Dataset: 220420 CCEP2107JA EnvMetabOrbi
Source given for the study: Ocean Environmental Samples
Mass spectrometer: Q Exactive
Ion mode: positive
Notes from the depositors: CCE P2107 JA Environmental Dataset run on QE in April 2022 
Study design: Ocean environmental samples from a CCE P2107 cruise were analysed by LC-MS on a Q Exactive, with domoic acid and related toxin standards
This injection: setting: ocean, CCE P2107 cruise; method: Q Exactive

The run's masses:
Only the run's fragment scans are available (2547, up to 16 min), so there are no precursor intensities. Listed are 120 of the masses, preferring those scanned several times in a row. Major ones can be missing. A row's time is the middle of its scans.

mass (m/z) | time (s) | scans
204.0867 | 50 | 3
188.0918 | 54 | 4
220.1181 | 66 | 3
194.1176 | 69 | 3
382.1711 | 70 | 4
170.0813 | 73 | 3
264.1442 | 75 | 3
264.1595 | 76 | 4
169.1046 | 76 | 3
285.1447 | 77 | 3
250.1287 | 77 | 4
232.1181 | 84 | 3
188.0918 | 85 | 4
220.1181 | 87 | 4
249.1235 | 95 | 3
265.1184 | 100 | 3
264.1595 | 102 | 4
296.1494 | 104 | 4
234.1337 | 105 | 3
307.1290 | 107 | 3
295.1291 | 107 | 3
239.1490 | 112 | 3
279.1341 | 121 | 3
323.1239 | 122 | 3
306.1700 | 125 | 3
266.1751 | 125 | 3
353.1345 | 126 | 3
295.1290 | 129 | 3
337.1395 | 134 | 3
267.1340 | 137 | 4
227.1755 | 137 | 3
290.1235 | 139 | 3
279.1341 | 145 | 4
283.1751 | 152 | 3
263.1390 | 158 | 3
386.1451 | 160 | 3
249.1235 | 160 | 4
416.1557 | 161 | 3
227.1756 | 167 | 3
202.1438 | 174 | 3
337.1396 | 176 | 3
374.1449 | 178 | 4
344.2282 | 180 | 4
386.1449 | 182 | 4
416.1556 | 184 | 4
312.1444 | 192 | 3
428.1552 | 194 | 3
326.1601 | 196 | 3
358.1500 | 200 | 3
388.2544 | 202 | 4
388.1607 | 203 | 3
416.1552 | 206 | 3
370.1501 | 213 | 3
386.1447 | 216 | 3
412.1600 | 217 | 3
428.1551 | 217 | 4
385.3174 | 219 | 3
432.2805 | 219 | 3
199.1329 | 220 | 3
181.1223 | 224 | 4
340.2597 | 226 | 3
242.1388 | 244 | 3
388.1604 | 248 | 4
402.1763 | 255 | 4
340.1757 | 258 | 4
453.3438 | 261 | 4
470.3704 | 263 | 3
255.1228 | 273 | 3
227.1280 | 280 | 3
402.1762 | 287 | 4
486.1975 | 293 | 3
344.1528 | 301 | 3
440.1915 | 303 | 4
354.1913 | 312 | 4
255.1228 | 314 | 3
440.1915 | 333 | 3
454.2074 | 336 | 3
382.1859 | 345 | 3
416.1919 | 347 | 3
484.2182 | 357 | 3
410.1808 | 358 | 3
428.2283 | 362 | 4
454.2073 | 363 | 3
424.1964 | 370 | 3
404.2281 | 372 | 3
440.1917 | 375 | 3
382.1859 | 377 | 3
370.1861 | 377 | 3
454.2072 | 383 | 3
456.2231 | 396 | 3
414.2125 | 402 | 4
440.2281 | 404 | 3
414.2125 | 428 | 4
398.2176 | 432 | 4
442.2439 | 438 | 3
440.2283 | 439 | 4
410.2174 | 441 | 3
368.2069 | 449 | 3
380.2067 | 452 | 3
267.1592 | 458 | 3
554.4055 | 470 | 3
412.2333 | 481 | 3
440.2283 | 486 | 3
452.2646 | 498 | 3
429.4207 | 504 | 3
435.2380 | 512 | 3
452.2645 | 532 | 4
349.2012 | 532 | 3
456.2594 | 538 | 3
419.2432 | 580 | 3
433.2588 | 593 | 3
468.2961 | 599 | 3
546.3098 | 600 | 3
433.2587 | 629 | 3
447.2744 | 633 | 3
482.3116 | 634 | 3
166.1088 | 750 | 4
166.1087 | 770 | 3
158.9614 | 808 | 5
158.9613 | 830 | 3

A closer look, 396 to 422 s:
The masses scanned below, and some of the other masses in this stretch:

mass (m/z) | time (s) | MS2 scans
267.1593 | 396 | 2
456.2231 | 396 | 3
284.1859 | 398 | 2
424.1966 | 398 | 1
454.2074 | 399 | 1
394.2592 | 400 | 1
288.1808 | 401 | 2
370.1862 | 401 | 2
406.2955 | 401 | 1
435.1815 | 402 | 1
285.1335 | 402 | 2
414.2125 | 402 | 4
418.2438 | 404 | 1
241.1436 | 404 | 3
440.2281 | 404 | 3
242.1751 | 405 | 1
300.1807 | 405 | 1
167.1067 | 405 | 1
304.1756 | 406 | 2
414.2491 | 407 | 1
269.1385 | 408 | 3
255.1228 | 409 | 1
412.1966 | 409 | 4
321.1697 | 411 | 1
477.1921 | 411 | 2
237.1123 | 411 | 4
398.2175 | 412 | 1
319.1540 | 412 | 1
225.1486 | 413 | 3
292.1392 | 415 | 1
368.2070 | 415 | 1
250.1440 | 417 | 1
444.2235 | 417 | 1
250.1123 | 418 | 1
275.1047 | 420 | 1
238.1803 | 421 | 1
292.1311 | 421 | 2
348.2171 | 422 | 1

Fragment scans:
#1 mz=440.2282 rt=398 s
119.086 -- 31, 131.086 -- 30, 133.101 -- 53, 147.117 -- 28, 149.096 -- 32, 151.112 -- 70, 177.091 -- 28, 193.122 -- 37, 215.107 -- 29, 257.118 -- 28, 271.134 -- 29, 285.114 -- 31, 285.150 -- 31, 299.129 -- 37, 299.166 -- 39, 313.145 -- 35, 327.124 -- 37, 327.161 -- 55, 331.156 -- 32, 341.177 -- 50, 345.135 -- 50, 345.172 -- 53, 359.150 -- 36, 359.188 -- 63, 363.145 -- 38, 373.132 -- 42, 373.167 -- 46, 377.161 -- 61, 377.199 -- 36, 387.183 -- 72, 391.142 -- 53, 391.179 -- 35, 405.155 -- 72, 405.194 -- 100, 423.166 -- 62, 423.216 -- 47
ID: Composition C22H34NO8+; not identified further. This scan alone may not settle the call.

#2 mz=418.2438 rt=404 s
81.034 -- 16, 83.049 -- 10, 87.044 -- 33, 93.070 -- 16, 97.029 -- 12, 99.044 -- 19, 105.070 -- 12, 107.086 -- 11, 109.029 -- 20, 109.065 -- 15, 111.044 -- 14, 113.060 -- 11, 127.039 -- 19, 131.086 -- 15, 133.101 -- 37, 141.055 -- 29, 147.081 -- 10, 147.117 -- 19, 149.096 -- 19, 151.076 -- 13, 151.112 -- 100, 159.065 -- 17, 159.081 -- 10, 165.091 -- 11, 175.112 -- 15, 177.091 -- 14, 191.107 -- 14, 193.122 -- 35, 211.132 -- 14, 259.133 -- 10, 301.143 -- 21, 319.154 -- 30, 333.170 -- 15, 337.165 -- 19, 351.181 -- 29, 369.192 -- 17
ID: Tentative composition C20H36NO8+.
Peak assignments: 369.192: C19H29O7+; 351.181: C19H27O6+; 337.165: C18H25O6+; 333.170: C19H25O5+; 319.154: C18H23O5+; 301.143: C18H21O4+; 211.132: C12H19O3+; 193.122: C12H17O2+; 191.107: C12H15O2+; 177.091: C11H13O2+; 175.112: C12H15O+; 165.091: C10H13O2+; 159.081: C11H11O+; 159.065: C7H11O4+; 151.112: C10H15O+; 151.076: C9H11O2+; 147.117: C11H15+; 147.081: C10H11O+; 141.055: C7H9O3+; 127.039: C6H7O3+; 113.060: C6H9O2+; 111.044: C6H7O2+; 109.065: C7H9O+; 109.029: C6H5O2+; 107.086: C8H11+; 105.070: C8H9+; 99.044: C5H7O2+; 97.029: C5H5O2+; 93.070: C7H9+; 87.044: C4H7O2+; 83.049: C5H7O+; 81.034: C5H5O+

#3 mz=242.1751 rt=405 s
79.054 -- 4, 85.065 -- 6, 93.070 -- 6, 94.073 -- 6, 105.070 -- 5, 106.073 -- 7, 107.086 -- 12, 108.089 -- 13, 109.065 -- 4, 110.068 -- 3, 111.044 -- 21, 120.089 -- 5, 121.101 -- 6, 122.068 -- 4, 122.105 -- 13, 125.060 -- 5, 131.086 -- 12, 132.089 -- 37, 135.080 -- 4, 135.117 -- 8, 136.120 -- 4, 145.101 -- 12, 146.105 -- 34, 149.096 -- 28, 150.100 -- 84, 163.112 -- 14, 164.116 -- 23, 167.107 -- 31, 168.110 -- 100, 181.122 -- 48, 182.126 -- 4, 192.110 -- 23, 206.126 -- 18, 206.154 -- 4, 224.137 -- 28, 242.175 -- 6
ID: Composition C13H24NO3+; not identified further. This scan alone may not settle the call. Some main peaks are unassigned, so the spectrum may be mixed.

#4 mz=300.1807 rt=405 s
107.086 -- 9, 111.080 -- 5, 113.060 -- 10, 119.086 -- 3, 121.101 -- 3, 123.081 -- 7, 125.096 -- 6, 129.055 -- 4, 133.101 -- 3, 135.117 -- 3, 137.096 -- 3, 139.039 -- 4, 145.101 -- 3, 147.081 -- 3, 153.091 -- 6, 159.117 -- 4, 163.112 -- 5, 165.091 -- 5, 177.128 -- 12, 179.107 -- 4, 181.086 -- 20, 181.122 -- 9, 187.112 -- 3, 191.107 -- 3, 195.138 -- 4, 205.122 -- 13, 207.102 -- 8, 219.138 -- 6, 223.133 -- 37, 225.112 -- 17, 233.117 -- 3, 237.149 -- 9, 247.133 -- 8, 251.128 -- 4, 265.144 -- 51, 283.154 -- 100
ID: C15H26NO5+; most likely C15H22O5 as [M+NH4]+. No structure assigned.
Peak assignments: 283.154: C15H23O5+ loss of NH3; 265.144: C15H21O4+ loss of H2O + NH3; 247.133: C15H19O3+ loss of 2 H2O + NH3; 237.149: C14H21O3+ loss of CH5NO2; 225.112: C12H17O4+ loss of C3H9NO; 223.133: C13H19O3+ loss of C2H7NO2; 219.138: C14H19O2+; 207.102: C12H15O3+; 205.122: C13H17O2+; 181.122: C11H17O2+; 181.086: C10H13O3+; 177.128: C12H17O+; 165.091: C10H13O2+; 163.112: C11H15O+; 153.091: C9H13O2+; 125.096: C8H13O+; 123.081: C8H11O+; 113.060: C6H9O2+; 111.080: C7H11O+; 107.086: C8H11+

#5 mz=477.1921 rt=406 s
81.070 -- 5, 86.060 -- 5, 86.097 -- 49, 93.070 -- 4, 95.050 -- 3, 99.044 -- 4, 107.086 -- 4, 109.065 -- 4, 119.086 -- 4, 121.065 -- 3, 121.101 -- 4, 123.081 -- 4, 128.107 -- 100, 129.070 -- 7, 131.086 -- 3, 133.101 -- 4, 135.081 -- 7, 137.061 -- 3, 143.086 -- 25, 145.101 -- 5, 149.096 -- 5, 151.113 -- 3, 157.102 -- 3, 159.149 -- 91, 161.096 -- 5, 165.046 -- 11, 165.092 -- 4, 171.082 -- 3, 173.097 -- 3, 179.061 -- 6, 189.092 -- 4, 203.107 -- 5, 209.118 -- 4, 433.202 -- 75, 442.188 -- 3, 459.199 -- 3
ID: Neutral losses: CO2 to 433.202. Fragments with one fitting formula: 161.096 C11H13O+, 159.149 C8H19N2O+, 143.086 C11H11+, 135.081 C9H11O+, 129.070 C10H9+, 128.107 C7H14NO+, 86.097 C5H12N+, 86.060 C4H8NO+. Often a marker: 86.097 (leucine or isoleucine immonium); isomers are possible. Ranked ion formulas (unconfirmed): C29H25N4O3+, score 0.26; C16H33N2O14+, score 0.11.

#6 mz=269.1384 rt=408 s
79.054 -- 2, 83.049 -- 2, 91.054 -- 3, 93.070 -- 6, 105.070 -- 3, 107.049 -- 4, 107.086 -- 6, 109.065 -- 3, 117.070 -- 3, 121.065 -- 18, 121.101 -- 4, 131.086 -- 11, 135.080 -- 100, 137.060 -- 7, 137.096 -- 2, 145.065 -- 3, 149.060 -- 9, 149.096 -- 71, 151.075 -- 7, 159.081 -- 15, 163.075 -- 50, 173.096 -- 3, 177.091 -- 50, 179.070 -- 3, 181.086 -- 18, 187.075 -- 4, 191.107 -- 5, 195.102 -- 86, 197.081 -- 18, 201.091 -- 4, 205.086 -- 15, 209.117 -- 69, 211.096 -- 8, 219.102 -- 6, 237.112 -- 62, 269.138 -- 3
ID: Composition C14H21O5+; not identified further.
Peak assignments: 269.138: C14H21O5+ precursor; 237.112: C13H17O4+ loss of CH4O; 219.102: C13H15O3+; 211.096: C11H15O4+ loss of C3H6O; 209.117: C12H17O3+ loss of C2H4O2; 205.086: C12H13O3+; 197.081: C10H13O4+ loss of C4H8O; 195.102: C11H15O3+ loss of C3H6O2; 191.107: C12H15O2+ loss of C2H6O3; 187.075: C12H11O2+; 181.086: C10H13O3+ loss of C4H8O2; 177.091: C11H13O2+ loss of C3H8O3; 163.075: C10H11O2+; 159.081: C11H11O+; 151.075: C9H11O2+; 149.060: C9H9O2+; 137.060: C8H9O2+; 135.080: C9H11O+; 121.065: C8H9O+; 107.086: C8H11+; 93.070: C7H9+

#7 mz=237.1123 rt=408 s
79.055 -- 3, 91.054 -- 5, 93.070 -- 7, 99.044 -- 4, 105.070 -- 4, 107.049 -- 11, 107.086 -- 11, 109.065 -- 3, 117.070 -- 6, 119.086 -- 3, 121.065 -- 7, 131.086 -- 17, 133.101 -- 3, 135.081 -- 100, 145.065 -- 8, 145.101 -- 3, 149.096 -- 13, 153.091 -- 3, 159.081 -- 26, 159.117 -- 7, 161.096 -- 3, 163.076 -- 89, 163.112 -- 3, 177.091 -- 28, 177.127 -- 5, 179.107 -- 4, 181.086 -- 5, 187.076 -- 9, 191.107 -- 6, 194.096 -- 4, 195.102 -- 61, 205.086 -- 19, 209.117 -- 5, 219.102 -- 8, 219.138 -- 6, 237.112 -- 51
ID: Composition C13H17O4+; not identified further.
Peak assignments: 237.112: C13H17O4+ precursor; 219.102: C13H15O3+ loss of H2O; 209.117: C12H17O3+ loss of CO; 205.086: C12H13O3+ loss of CH4O; 195.102: C11H15O3+ loss of C2H2O; 191.107: C12H15O2+ loss of CH2O2; 187.076: C12H11O2+; 181.086: C10H13O3+ loss of C3H4O; 177.091: C11H13O2+ loss of C2H4O2; 163.076: C10H11O2+ loss of C3H6O2; 159.117: C12H15+ loss of CH2O4; 159.081: C11H11O+ loss of C2H6O3; 145.065: C10H9O+ loss of C3H8O3; 135.081: C9H11O+; 121.065: C8H9O+; 117.070: C9H9+; 107.086: C8H11+; 107.049: C7H7O+; 93.070: C7H9+; 91.054: C7H7+

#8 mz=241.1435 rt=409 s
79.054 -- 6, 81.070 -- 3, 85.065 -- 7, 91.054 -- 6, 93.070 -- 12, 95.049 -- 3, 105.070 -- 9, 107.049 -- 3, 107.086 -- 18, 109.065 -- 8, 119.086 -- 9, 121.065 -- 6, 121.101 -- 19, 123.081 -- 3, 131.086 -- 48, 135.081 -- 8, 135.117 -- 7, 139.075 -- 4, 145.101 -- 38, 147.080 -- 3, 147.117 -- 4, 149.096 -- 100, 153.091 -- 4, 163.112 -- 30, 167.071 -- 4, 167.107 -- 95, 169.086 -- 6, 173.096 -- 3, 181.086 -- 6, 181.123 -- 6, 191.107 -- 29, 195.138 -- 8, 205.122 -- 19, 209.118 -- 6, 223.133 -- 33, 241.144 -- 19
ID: Level 3: related to the [M+H]+ ion of 12-hydroxyjasmonic acid, O=C(O)CC1CCC(=O)C1CC=CCCO, with +CH2 (+14.0157 Da). (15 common, 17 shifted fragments) So [M+H]+ of C13H20O4. Treat the relationship as a lead only.
Peak assignments: 241.144: C13H21O4+ precursor; 223.133: C13H19O3+ loss of H2O; 209.118: C12H17O3+ loss of CH4O; 205.122: C13H17O2+ loss of 2 H2O; 191.107: C12H15O2+; 181.123: C11H17O2+ loss of C2H4O2; 181.086: C10H13O3+ loss of C3H8O; 173.096: C12H13O+; 169.086: C9H13O3+ loss of C4H8O; 167.107: C10H15O2+ loss of C3H6O2; 167.071: C9H11O3+ loss of C4H10O; 163.112: C11H15O+ loss of C2H6O3; 147.080: C10H11O+; 139.075: C8H11O2+; 135.117: C10H15+; 135.081: C9H11O+; 123.081: C8H11O+; 121.101: C9H13+; 121.065: C8H9O+; 119.086: C9H11+; 109.065: C7H9O+; 107.086: C8H11+; 107.049: C7H7O+; 105.070: C8H9+; 95.049: C6H7O+; 93.070: C7H9+; 91.054: C7H7+; 85.065: C5H9O+; 81.070: C6H9+; 79.054: C6H7+

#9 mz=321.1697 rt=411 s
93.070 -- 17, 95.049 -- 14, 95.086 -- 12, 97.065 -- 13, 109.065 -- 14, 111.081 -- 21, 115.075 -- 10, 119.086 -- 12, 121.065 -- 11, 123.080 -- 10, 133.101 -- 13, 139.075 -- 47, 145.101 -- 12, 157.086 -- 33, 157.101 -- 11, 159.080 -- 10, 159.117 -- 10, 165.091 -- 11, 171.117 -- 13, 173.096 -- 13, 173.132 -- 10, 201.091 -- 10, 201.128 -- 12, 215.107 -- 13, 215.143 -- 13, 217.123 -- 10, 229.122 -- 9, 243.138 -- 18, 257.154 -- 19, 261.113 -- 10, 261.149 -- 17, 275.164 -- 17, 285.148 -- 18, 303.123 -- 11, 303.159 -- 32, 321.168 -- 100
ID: Composition C18H25O5+; not identified further.
Peak assignments: 321.168: C18H25O5+ precursor; 303.159: C18H23O4+ loss of H2O; 285.148: C18H21O3+ loss of 2 H2O; 275.164: C17H23O3+ loss of CH2O2; 261.149: C16H21O3+ loss of C2H4O2; 261.113: C15H17O4+ loss of C3H8O; 257.154: C17H21O2+ loss of CH2O2 + H2O; 243.138: C16H19O2+ loss of C2H6O3; 229.122: C15H17O2+ loss of C3H8O3; 217.123: C14H17O2+; 215.143: C15H19O+; 215.107: C14H15O2+; 201.128: C14H17O+; 201.091: C13H13O2+; 173.132: C13H17+; 173.096: C12H13O+; 171.117: C13H15+; 165.091: C10H13O2+; 159.117: C12H15+; 159.080: C11H11O+; 157.101: C12H13+; 157.086: C8H13O3+; 139.075: C8H11O2+; 123.080: C8H11O+; 121.065: C8H9O+; 119.086: C9H11+; 115.075: C6H11O2+; 111.081: C7H11O+; 109.065: C7H9O+; 97.065: C6H9O+; 95.086: C7H11+; 95.049: C6H7O+; 93.070: C7H9+

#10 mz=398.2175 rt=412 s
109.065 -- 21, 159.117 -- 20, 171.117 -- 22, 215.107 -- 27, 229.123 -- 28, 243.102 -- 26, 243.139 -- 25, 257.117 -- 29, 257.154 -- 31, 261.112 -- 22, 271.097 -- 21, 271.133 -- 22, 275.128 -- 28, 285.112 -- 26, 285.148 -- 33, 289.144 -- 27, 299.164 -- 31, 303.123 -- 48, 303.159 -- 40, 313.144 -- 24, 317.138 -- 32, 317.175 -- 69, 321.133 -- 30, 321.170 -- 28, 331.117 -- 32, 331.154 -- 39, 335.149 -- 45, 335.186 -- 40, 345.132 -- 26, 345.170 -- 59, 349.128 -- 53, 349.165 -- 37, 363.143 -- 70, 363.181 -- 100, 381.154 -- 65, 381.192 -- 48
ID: C20H32NO7+; most likely C20H28O7 as [M+NH4]+. No structure assigned.
Peak assignments: 381.192: C20H29O7+ loss of NH3; 363.181: C20H27O6+ loss of H2O + NH3; 349.165: C19H25O6+; 345.170: C20H25O5+ loss of 2 H2O + NH3; 335.186: C19H27O5+ loss of CH5NO2; 335.149: C18H23O6+; 331.154: C19H23O5+; 321.170: C18H25O5+ loss of C2H7NO2; 321.133: C17H21O6+; 317.175: C19H25O4+; 317.138: C18H21O5+; 313.144: C19H21O4+; 303.159: C18H23O4+; 303.123: C17H19O5+; 299.164: C19H23O3+; 289.144: C17H21O4+; 285.148: C18H21O3+; 285.112: C17H17O4+; 271.133: C17H19O3+; 257.154: C17H21O2+; 215.107: C14H15O2+; 171.117: C13H15+; 159.117: C12H15+; 109.065: C7H9O+

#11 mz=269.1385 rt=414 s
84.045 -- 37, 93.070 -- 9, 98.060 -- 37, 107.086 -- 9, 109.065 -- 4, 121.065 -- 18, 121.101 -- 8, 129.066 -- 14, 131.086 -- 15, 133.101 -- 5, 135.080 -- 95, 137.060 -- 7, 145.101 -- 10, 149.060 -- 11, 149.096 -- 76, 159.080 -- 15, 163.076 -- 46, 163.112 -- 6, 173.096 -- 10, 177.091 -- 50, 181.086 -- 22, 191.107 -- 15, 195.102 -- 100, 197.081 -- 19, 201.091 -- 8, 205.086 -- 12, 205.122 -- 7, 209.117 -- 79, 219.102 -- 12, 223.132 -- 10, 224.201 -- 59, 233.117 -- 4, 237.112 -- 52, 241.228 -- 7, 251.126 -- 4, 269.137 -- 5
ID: C14H21O5+; most likely C14H20O5 as [M+H]+. No structure assigned.
Peak assignments: 269.137: C14H21O5+ precursor; 237.112: C13H17O4+ loss of CH4O; 233.117: C14H17O3+ loss of 2 H2O; 223.132: C13H19O3+ loss of CH2O2; 219.102: C13H15O3+; 209.117: C12H17O3+ loss of C2H4O2; 205.122: C13H17O2+ loss of CH2O2 + H2O; 205.086: C12H13O3+; 201.091: C13H13O2+; 197.081: C10H13O4+ loss of C4H8O; 195.102: C11H15O3+ loss of C3H6O2; 191.107: C12H15O2+ loss of C2H6O3; 181.086: C10H13O3+ loss of C4H8O2; 177.091: C11H13O2+ loss of C3H8O3; 173.096: C12H13O+; 163.112: C11H15O+; 163.076: C10H11O2+; 159.080: C11H11O+; 149.060: C9H9O2+; 137.060: C8H9O2+; 135.080: C9H11O+; 121.101: C9H13+; 121.065: C8H9O+; 109.065: C7H9O+; 107.086: C8H11+; 93.070: C7H9+

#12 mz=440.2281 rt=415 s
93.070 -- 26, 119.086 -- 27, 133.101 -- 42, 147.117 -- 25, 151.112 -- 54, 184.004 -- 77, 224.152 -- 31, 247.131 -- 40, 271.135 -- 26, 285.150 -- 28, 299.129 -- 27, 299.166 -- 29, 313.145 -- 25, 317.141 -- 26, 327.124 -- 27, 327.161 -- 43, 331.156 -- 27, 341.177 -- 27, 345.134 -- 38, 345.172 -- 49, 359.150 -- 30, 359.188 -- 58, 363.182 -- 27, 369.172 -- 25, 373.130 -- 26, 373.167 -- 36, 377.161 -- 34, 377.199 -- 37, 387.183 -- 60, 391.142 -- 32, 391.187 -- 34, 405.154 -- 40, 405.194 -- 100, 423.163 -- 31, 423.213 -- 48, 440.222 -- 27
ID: Composition C22H34NO8+; not identified further. This scan alone may not settle the call.

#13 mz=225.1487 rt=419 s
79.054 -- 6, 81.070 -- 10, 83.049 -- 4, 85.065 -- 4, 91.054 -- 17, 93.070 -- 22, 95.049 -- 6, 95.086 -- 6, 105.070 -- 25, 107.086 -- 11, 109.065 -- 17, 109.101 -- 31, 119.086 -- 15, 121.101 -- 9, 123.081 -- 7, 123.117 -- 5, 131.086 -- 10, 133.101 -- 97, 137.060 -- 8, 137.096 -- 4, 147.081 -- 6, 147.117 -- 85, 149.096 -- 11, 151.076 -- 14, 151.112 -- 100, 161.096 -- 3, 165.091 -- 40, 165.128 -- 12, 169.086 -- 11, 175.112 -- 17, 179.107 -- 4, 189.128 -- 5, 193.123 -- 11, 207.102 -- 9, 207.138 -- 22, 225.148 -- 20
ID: C13H21O3+; most likely C13H20O3 as [M+H]+. No structure assigned.
Peak assignments: 225.148: C13H21O3+ precursor; 207.138: C13H19O2+ loss of H2O; 193.123: C12H17O2+ loss of CH4O; 189.128: C13H17O+ loss of 2 H2O; 175.112: C12H15O+; 169.086: C9H13O3+ loss of C4H8; 165.128: C11H17O+ loss of C2H4O2; 165.091: C10H13O2+ loss of C3H8O; 151.112: C10H15O+ loss of C3H6O2; 151.076: C9H11O2+ loss of C4H10O; 147.117: C11H15+ loss of C2H6O3; 147.081: C10H11O+; 137.096: C9H13O+ loss of C4H8O2; 137.060: C8H9O2+ loss of C5H12O; 123.117: C9H15+; 123.081: C8H11O+; 121.101: C9H13+; 119.086: C9H11+; 109.101: C8H13+; 109.065: C7H9O+; 107.086: C8H11+; 105.070: C8H9+; 95.086: C7H11+; 95.049: C6H7O+; 93.070: C7H9+; 91.054: C7H7+; 85.065: C5H9O+; 83.049: C5H7O+; 81.070: C6H9+; 79.054: C6H7+
Possible structures for C13H20O3 [M+H]+ (probability): Methyl jasmonate, CCC=CCC1C(=O)CCC1CC(=O)OC, p=22%; something else, p=78%

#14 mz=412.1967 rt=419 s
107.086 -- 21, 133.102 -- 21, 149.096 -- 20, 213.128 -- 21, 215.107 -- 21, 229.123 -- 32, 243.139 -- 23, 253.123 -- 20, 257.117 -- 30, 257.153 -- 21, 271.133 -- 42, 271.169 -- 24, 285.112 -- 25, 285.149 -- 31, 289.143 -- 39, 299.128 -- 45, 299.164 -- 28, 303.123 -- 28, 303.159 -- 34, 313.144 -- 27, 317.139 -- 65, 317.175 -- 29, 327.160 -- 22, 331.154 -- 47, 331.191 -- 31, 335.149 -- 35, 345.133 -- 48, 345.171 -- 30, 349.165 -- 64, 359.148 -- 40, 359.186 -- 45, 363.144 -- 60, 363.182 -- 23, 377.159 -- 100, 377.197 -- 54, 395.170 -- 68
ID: C20H30NO8+; most likely C20H26O8 as [M+NH4]+. No structure assigned.
Peak assignments: 395.170: C20H27O8+ loss of NH3; 377.159: C20H25O7+ loss of H2O + NH3; 363.144: C19H23O7+; 359.148: C20H23O6+ loss of 2 H2O + NH3; 349.165: C19H25O6+ loss of CH5NO2; 345.133: C19H21O6+; 335.149: C18H23O6+ loss of C2H7NO2; 331.154: C19H23O5+; 317.175: C19H25O4+ loss of CH5NO4; 317.139: C18H21O5+; 313.144: C19H21O4+; 303.159: C18H23O4+; 303.123: C17H19O5+; 299.164: C19H23O3+; 299.128: C18H19O4+; 289.143: C17H21O4+; 285.149: C18H21O3+; 285.112: C17H17O4+; 271.169: C18H23O2+; 271.133: C17H19O3+; 257.153: C17H21O2+; 253.123: C17H17O2+; 243.139: C16H19O2+; 229.123: C15H17O2+; 215.107: C14H15O2+; 213.128: C15H17O+; 107.086: C8H11+

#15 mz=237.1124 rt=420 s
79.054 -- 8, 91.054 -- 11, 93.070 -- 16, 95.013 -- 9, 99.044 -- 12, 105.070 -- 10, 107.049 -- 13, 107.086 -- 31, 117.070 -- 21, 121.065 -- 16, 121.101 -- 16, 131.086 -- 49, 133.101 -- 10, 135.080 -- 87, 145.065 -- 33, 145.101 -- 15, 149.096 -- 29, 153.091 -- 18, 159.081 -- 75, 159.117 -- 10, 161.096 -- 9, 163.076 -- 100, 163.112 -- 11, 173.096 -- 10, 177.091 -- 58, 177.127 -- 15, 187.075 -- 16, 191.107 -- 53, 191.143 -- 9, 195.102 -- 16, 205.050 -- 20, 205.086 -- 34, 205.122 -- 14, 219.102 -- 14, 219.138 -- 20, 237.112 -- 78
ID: Composition C13H17O4+; not identified further.
Peak assignments: 237.112: C13H17O4+ precursor; 219.102: C13H15O3+ loss of H2O; 205.086: C12H13O3+ loss of CH4O; 195.102: C11H15O3+ loss of C2H2O; 191.107: C12H15O2+ loss of CH2O2; 187.075: C12H11O2+; 177.091: C11H13O2+ loss of C2H4O2; 173.096: C12H13O+ loss of CH2O2 + H2O; 163.112: C11H15O+ loss of C2H2O3; 163.076: C10H11O2+ loss of C3H6O2; 161.096: C11H13O+ loss of C2H4O3; 159.117: C12H15+ loss of CH2O4; 159.081: C11H11O+ loss of C2H6O3; 153.091: C9H13O2+ loss of C4H4O2; 145.065: C10H9O+ loss of C3H8O3; 135.080: C9H11O+; 121.101: C9H13+; 121.065: C8H9O+; 117.070: C9H9+; 107.086: C8H11+; 107.049: C7H7O+; 105.070: C8H9+; 99.044: C5H7O2+; 95.013: C5H3O2+; 93.070: C7H9+; 91.054: C7H7+; 79.054: C6H7+

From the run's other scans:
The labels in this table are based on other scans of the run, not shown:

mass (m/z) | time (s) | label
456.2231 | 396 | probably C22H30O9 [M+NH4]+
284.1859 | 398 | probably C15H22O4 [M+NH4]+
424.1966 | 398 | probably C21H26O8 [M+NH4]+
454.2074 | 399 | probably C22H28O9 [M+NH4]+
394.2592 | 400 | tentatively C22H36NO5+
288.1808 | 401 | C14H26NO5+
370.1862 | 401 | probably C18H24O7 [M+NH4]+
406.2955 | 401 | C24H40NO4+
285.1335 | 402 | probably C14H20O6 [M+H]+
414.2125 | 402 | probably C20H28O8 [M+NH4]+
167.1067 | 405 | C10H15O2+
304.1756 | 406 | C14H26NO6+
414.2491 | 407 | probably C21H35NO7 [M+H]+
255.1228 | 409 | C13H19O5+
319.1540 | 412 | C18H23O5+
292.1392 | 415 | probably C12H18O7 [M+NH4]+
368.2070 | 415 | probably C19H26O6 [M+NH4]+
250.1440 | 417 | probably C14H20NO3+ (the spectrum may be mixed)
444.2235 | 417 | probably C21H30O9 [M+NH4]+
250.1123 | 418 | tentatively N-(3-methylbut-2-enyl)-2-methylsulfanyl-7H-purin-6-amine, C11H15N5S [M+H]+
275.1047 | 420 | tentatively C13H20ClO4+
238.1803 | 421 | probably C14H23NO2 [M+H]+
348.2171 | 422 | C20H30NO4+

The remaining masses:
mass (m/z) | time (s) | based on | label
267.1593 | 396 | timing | probably [M+H]+ of the molecule that gives 284.1859 (C15H22O4)
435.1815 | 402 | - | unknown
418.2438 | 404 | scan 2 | tentatively C20H36NO8+
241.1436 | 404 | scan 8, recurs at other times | probably C13H20O4 [M+H]+ (perhaps background, or a peak's tail)
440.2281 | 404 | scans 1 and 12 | probably C22H34NO8+
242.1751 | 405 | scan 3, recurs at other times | probably C13H24NO3+ (the spectrum may be mixed) (perhaps background, or a peak's tail)
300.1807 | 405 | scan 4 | probably C15H22O5 [M+NH4]+
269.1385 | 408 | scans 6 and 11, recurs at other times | probably C14H20O5 [M+H]+ (perhaps background, or a peak's tail)
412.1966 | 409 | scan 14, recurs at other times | probably C20H26O8 [M+NH4]+ (perhaps background, or a peak's tail)
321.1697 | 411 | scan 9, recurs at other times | C18H25O5+ (perhaps background, or a peak's tail)
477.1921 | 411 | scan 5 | unknown
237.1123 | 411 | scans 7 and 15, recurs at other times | C13H17O4+ (perhaps background, or a peak's tail)
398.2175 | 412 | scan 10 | probably C20H28O7 [M+NH4]+
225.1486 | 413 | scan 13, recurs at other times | probably C13H20O3 [M+H]+ (perhaps background, or a peak's tail)
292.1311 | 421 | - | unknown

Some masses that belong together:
- At 398 s, 2 masses probably come from one molecule, C15H22O4: 284.1859 [M+NH4]+ and 267.1593 [M+H]+.